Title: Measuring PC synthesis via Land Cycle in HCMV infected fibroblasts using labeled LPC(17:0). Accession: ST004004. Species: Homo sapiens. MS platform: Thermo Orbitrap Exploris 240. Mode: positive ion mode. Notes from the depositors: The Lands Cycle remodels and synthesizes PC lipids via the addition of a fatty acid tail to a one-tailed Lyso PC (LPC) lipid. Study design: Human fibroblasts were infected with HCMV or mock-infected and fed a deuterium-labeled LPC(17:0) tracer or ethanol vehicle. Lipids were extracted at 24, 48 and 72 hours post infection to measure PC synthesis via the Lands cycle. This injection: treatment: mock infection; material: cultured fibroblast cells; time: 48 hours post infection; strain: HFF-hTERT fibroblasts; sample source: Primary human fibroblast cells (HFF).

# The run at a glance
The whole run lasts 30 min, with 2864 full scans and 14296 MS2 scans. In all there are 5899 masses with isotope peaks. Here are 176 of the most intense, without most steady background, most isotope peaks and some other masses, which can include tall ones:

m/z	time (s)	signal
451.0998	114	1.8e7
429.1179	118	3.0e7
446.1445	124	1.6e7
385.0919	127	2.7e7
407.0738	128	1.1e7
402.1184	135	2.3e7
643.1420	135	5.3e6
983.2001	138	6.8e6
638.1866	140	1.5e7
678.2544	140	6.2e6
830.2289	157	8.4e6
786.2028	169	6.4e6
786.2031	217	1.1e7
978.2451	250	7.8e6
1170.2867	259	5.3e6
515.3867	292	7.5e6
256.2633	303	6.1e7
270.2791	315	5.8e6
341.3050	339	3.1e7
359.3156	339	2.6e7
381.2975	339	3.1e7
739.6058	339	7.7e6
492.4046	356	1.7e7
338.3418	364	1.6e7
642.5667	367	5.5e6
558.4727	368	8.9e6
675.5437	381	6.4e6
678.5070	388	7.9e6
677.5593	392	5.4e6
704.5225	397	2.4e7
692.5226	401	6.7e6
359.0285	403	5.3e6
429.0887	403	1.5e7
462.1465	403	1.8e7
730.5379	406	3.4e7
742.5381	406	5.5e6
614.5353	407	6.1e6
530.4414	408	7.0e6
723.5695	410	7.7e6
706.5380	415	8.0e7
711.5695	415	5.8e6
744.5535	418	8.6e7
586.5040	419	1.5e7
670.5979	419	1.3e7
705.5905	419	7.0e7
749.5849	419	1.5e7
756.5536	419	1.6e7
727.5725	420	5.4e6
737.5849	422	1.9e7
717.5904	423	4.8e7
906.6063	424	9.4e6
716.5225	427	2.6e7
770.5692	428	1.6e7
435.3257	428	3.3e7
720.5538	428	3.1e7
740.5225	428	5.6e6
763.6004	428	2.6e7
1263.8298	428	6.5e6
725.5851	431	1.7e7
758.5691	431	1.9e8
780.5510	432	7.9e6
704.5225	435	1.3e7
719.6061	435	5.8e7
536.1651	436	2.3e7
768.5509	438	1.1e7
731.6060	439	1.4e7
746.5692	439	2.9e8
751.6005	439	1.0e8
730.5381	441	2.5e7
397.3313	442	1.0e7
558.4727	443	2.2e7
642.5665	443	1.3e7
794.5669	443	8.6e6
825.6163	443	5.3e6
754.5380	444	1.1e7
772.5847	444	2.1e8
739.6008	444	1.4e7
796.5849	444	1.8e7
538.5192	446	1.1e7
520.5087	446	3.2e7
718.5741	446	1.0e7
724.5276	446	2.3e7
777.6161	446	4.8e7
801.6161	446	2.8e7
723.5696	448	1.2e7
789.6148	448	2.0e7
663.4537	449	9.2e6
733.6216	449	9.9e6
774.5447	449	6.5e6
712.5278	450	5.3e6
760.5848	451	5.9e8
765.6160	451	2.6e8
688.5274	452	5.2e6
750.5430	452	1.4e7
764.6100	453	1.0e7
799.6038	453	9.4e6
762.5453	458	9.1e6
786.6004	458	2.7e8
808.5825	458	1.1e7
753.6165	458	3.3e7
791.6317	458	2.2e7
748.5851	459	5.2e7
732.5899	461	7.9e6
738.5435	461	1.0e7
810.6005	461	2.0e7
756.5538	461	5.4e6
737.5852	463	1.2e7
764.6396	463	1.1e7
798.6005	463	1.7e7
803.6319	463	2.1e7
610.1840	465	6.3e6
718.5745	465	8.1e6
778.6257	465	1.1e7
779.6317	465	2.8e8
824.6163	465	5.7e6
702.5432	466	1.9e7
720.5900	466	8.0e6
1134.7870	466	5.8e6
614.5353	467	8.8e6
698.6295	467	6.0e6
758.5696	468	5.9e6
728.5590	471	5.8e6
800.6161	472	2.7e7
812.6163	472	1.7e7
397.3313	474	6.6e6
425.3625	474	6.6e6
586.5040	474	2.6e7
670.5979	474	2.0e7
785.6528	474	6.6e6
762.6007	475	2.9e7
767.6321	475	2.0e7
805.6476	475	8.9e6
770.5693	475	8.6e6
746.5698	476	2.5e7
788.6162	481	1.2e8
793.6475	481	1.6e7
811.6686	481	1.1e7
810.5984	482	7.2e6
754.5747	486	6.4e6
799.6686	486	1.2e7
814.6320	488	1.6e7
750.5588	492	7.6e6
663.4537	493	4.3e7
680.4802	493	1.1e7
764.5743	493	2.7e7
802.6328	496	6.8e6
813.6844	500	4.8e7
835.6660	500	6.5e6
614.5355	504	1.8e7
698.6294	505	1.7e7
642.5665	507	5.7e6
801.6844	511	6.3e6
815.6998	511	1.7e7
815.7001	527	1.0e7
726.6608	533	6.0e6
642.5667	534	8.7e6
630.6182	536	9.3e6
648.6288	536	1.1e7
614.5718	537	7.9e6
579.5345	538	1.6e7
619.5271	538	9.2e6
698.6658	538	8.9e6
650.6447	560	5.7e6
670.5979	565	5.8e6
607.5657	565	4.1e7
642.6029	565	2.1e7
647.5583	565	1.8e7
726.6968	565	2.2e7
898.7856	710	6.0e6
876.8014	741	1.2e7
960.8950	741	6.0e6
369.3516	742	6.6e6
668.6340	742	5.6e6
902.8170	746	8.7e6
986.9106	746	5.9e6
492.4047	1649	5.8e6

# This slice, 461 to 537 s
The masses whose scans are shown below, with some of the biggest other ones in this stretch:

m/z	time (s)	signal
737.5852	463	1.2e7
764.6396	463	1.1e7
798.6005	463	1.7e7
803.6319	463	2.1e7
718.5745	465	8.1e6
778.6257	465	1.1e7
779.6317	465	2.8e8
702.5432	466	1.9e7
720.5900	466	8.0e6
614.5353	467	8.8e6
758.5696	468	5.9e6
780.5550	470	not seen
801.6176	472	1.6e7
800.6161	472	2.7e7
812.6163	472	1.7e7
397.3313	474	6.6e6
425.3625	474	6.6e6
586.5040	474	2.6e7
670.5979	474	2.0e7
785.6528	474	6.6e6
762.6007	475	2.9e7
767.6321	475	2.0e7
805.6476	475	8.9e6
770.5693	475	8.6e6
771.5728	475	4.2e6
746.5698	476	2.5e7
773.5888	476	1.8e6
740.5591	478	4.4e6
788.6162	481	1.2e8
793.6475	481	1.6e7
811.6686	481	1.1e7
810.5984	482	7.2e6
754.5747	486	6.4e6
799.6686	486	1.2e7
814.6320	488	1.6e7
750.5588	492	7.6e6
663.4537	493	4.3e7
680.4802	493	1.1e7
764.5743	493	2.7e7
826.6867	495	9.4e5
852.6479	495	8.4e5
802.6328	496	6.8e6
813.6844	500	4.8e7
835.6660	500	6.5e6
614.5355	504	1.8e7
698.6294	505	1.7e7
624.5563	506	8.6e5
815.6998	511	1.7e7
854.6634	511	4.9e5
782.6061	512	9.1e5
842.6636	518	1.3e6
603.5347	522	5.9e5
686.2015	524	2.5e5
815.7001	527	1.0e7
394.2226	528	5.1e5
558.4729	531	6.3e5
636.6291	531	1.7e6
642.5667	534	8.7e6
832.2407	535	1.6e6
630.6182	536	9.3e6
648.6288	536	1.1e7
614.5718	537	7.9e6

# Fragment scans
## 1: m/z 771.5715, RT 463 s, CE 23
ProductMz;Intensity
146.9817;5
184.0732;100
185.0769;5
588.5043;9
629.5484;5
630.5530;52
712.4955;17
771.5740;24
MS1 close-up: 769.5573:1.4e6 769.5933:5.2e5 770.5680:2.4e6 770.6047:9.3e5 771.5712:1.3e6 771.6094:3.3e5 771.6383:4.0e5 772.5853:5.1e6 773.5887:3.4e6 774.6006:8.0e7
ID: Losses from the precursor: C2H8NO4P to 630.5530. Ion formula C43H81NO8P+; adduct and structure open. What was isolated is the M+1 isotope of that ion.

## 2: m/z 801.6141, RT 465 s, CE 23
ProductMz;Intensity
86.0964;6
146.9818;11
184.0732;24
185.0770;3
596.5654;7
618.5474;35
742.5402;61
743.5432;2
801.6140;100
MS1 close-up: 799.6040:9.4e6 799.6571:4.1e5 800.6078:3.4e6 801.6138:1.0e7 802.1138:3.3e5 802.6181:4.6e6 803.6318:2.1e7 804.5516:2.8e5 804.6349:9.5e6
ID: Losses from the precursor: C3H9N to 742.5402.

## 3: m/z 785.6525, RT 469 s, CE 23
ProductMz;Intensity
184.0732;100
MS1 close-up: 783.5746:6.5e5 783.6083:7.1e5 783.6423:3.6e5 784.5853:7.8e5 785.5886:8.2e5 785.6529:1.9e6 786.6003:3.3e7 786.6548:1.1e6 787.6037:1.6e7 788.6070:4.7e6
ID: Likely the lipid SM 40:2;O2 (C45H89N2O6P, [M+H]+). This scan alone may not settle the call.

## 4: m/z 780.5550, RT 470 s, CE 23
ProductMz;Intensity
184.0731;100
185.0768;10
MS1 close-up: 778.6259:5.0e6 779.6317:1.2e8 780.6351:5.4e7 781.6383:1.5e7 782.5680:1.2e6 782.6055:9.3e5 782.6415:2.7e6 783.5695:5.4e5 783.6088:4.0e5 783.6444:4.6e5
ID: Ion C44H79NO8P+, likely [M+H]+ of C44H78NO8P; structure open.

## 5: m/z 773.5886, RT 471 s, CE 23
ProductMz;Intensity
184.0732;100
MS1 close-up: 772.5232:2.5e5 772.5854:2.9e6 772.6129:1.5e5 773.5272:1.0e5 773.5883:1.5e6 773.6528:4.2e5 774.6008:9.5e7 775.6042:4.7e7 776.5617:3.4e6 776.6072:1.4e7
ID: Ion formula probably C43H83NO8P+.

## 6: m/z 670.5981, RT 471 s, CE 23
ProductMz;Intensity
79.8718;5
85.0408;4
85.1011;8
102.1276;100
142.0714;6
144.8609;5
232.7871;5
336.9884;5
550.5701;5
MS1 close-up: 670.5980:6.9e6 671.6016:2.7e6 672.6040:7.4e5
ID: Ion formula probably C40H80NO6+. This scan alone may not settle the call.

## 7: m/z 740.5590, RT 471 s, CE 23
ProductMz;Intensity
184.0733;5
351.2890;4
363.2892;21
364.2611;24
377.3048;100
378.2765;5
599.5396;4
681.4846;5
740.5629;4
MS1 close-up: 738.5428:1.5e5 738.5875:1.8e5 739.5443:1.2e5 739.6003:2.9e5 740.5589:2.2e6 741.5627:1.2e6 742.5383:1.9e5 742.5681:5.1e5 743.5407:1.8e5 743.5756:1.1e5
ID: Ion formula C42H79NO7P+; adduct and structure open. Likely class: Glycerophospholipids.

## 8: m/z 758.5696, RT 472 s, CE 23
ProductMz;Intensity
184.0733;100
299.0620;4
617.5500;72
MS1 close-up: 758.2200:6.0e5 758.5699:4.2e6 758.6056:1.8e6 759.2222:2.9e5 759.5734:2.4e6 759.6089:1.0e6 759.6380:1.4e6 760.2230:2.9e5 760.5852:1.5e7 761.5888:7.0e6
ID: Ion formula C42H81NO8P+; adduct and structure open.

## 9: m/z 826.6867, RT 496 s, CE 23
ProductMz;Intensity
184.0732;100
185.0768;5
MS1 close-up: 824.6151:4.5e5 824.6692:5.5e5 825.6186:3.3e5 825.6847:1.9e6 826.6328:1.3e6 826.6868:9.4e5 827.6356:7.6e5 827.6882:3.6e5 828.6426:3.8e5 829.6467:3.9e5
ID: Likely the lipid SM 43:3;O2 (C48H93N2O6P, [M+H]+). What was isolated is the M+1 isotope of that ion. The spectrum may be mixed.

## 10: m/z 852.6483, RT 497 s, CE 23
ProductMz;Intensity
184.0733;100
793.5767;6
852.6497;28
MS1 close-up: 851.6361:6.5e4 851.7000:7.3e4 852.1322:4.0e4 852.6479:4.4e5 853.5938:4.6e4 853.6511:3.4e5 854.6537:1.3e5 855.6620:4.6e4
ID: Ion C49H91NO8P+, likely [M+H]+ of C49H90NO8P; structure open. Likely class: Glycerophospholipids.

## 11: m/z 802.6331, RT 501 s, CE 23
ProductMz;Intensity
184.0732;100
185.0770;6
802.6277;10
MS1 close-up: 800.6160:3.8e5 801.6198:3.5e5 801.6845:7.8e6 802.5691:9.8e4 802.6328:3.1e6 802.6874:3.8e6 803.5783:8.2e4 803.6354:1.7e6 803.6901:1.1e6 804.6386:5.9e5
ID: Ion C45H89NO8P+, likely [M+H]+ of C45H88NO8P; structure open.

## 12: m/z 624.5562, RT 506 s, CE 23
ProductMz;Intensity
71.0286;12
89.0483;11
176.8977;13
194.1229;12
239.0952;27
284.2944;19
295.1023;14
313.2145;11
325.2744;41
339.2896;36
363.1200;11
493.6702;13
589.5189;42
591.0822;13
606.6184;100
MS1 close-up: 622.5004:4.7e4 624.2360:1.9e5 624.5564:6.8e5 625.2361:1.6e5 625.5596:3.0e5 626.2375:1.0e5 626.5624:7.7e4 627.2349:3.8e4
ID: Lipid: DG 17:1_18:1 (C38H70O5, [M+NH4]+). Chain lengths come from the fragments; sn-positions and double-bond positions are open.

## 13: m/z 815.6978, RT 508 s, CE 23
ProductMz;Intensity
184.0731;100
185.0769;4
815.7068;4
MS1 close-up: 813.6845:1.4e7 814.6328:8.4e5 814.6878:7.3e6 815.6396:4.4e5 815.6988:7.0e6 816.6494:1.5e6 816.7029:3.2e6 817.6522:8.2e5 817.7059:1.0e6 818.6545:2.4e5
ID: [M+H]+ of SM 42:1;O2, C47H95N2O6P.

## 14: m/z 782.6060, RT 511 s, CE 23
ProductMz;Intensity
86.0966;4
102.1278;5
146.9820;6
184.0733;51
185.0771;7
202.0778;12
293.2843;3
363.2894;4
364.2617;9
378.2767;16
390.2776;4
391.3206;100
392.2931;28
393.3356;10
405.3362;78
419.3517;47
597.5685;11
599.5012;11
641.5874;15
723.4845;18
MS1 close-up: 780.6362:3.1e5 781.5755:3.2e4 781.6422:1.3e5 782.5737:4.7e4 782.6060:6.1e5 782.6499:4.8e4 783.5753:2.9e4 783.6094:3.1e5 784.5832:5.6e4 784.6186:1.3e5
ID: Ion formula C45H85NO7P+; adduct and structure open.

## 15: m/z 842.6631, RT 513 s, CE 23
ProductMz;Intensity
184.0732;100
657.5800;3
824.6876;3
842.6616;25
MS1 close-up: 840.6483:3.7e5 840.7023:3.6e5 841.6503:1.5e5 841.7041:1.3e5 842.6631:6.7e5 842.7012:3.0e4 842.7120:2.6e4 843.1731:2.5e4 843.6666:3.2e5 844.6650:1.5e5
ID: Lipid: PC 40:2 (C48H92NO8P, [M+H]+). Only the total of carbons and double bonds is known.

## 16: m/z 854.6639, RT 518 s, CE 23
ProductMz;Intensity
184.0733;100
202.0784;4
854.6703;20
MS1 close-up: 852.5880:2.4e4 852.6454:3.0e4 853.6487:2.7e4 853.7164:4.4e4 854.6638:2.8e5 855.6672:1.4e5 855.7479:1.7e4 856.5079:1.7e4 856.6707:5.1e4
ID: Ion formula probably C49H93NO8P+.

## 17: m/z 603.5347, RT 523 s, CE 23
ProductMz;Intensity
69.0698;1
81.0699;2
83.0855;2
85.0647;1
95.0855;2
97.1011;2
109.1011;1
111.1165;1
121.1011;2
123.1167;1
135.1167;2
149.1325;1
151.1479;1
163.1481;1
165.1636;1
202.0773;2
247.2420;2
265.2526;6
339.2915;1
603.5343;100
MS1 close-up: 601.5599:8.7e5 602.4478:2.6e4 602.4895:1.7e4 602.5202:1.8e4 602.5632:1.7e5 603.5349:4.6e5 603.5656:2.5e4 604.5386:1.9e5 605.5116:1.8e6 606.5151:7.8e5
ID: Ion C39H71O4+, likely [M+H-H2O]+ of C39H72O5; structure open.

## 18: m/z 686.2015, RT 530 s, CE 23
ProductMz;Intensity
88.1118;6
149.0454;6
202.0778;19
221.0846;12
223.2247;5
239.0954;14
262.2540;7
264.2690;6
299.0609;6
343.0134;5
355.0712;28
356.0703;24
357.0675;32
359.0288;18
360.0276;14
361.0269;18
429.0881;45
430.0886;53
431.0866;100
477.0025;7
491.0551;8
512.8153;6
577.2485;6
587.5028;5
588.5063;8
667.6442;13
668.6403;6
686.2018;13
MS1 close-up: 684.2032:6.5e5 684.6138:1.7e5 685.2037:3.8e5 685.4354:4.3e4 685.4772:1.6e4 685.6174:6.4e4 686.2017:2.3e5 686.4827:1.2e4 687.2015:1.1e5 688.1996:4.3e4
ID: Unknown.

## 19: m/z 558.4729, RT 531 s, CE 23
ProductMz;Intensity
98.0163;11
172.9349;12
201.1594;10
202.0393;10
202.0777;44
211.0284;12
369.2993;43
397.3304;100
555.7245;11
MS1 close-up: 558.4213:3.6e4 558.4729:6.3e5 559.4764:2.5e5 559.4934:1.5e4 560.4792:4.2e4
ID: Ion C32H64NO6+, likely [M+NH4]+ of C32H60O6; structure open.
Structure candidates for C32H60O6 [M+NH4]+, most likely first: 2,2-bis(octanoyloxymethyl)butyl decanoate, CCCCCCCCCC(=O)OCC(CC)(COC(=O)CCCCCCC)COC(=O)CCCCCCC (0.08); other (0.92)

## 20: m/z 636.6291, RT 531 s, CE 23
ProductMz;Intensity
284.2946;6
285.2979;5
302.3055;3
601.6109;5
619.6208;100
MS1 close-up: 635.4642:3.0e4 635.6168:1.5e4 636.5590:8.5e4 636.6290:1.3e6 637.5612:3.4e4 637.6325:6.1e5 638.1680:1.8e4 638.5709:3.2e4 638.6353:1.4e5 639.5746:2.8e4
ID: Ion formula C41H82NO3+; adduct and structure open.

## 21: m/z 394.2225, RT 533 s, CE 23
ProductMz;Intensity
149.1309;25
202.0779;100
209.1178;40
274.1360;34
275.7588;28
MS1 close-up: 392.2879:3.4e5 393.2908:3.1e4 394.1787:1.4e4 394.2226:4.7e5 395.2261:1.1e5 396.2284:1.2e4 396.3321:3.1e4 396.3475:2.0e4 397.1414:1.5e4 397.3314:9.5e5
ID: Ion formula probably C21H32NO6+. Another ion of the same compound would help confirm this.

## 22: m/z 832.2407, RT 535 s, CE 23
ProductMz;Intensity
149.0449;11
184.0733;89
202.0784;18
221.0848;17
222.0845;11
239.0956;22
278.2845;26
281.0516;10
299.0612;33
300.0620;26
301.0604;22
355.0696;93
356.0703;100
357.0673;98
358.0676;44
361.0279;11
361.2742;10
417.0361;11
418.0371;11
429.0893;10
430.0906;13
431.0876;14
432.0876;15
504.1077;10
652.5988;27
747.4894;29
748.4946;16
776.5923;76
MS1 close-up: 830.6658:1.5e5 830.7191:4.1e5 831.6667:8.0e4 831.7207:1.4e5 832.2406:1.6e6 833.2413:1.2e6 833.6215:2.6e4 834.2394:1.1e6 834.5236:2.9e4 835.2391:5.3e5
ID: Likely siloxane background ion. This scan alone may not settle the call.

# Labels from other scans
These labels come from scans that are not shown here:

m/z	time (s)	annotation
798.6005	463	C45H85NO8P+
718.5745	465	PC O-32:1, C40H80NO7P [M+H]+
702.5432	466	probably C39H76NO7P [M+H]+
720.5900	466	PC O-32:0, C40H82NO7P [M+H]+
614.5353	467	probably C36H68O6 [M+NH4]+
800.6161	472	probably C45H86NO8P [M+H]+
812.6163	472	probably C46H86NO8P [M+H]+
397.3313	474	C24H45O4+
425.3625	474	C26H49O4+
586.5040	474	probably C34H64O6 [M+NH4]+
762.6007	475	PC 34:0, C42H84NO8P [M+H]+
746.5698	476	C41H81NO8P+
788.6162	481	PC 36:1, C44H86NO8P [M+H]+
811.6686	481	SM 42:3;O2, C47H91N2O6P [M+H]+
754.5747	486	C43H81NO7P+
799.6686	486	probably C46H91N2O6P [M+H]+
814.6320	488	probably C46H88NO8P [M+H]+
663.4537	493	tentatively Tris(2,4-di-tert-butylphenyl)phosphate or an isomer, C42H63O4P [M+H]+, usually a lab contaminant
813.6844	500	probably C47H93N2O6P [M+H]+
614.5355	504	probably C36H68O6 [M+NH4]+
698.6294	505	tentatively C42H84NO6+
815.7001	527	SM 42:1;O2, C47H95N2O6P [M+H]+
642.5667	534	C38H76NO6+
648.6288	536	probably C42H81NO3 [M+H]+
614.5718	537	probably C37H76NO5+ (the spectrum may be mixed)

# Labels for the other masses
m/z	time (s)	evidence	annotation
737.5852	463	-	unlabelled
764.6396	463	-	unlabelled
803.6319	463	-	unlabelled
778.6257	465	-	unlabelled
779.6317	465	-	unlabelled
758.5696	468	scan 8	C42H81NO8P+
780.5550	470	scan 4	probably C44H78NO8P [M+H]+ (not in the survey scan, so doubtful)
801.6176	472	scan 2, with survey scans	probably an isotope peak of 800.6161
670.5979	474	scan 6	tentatively C40H80NO6+
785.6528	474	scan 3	likely SM 40:2;O2, C45H89N2O6P [M+H]+
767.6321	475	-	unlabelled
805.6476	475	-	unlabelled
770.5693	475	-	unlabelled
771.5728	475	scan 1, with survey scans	probably an isotope peak of 770.5693
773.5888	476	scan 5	perhaps an isotope peak of C43H83NO8P+
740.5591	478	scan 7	C42H79NO7P+
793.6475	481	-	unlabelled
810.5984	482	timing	probably [M+Na]+ of the molecule that gives 788.6162 (PC 36:1)
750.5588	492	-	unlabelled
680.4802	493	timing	probably [M+NH4]+ of the molecule that gives 663.4537 (tentatively Tris(2,4-di-tert-butylphenyl)phosphate or an isomer), usually a lab contaminant
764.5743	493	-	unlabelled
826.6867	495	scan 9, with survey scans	probably an isotope peak of 825.6848
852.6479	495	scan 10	probably C49H90NO8P [M+H]+
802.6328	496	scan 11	probably C45H88NO8P [M+H]+
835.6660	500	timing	probably [M+Na]+ of the molecule that gives 813.6844 (C47H93N2O6P)
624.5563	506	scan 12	DG 17:1_18:1, C38H70O5 [M+NH4]+
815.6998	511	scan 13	SM 42:1;O2, C47H95N2O6P [M+H]+
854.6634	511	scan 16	tentatively C49H93NO8P+
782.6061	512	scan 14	C45H85NO7P+
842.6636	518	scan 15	PC 40:2, C48H92NO8P [M+H]+
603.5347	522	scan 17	probably C39H72O5 [M+H-H2O]+
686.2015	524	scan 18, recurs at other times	unlabelled (perhaps background, or a peak's tail)
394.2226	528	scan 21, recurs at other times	tentatively C21H32NO6+ (perhaps background, or a peak's tail)
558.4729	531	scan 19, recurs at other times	probably C32H60O6 [M+NH4]+ (perhaps background, or a peak's tail)
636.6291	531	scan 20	probably C41H82NO3+
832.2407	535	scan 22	probably a siloxane background ion
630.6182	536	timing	probably [M+H-H2O]+ of the molecule that gives 648.6288 (C42H81NO3)

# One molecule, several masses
- At 481 s, 2 masses probably come from one molecule, PC 36:1 (C44H86NO8P): 788.6162 [M+H]+ and 810.5984 [M+Na]+.
- At 493 s, 2 masses probably come from one molecule, tentatively Tris(2,4-di-tert-butylphenyl)phosphate or an isomer (C42H63O4P), usually a lab contaminant: 663.4537 [M+H]+ and 680.4802 [M+NH4]+.
- At 500 s, 2 masses probably come from one molecule, C47H93N2O6P: 813.6844 [M+H]+ and 835.6660 [M+Na]+.
- At 536 s, 2 masses probably come from one molecule, C42H81NO3: 648.6288 [M+H]+ and 630.6182 [M+H-H2O]+.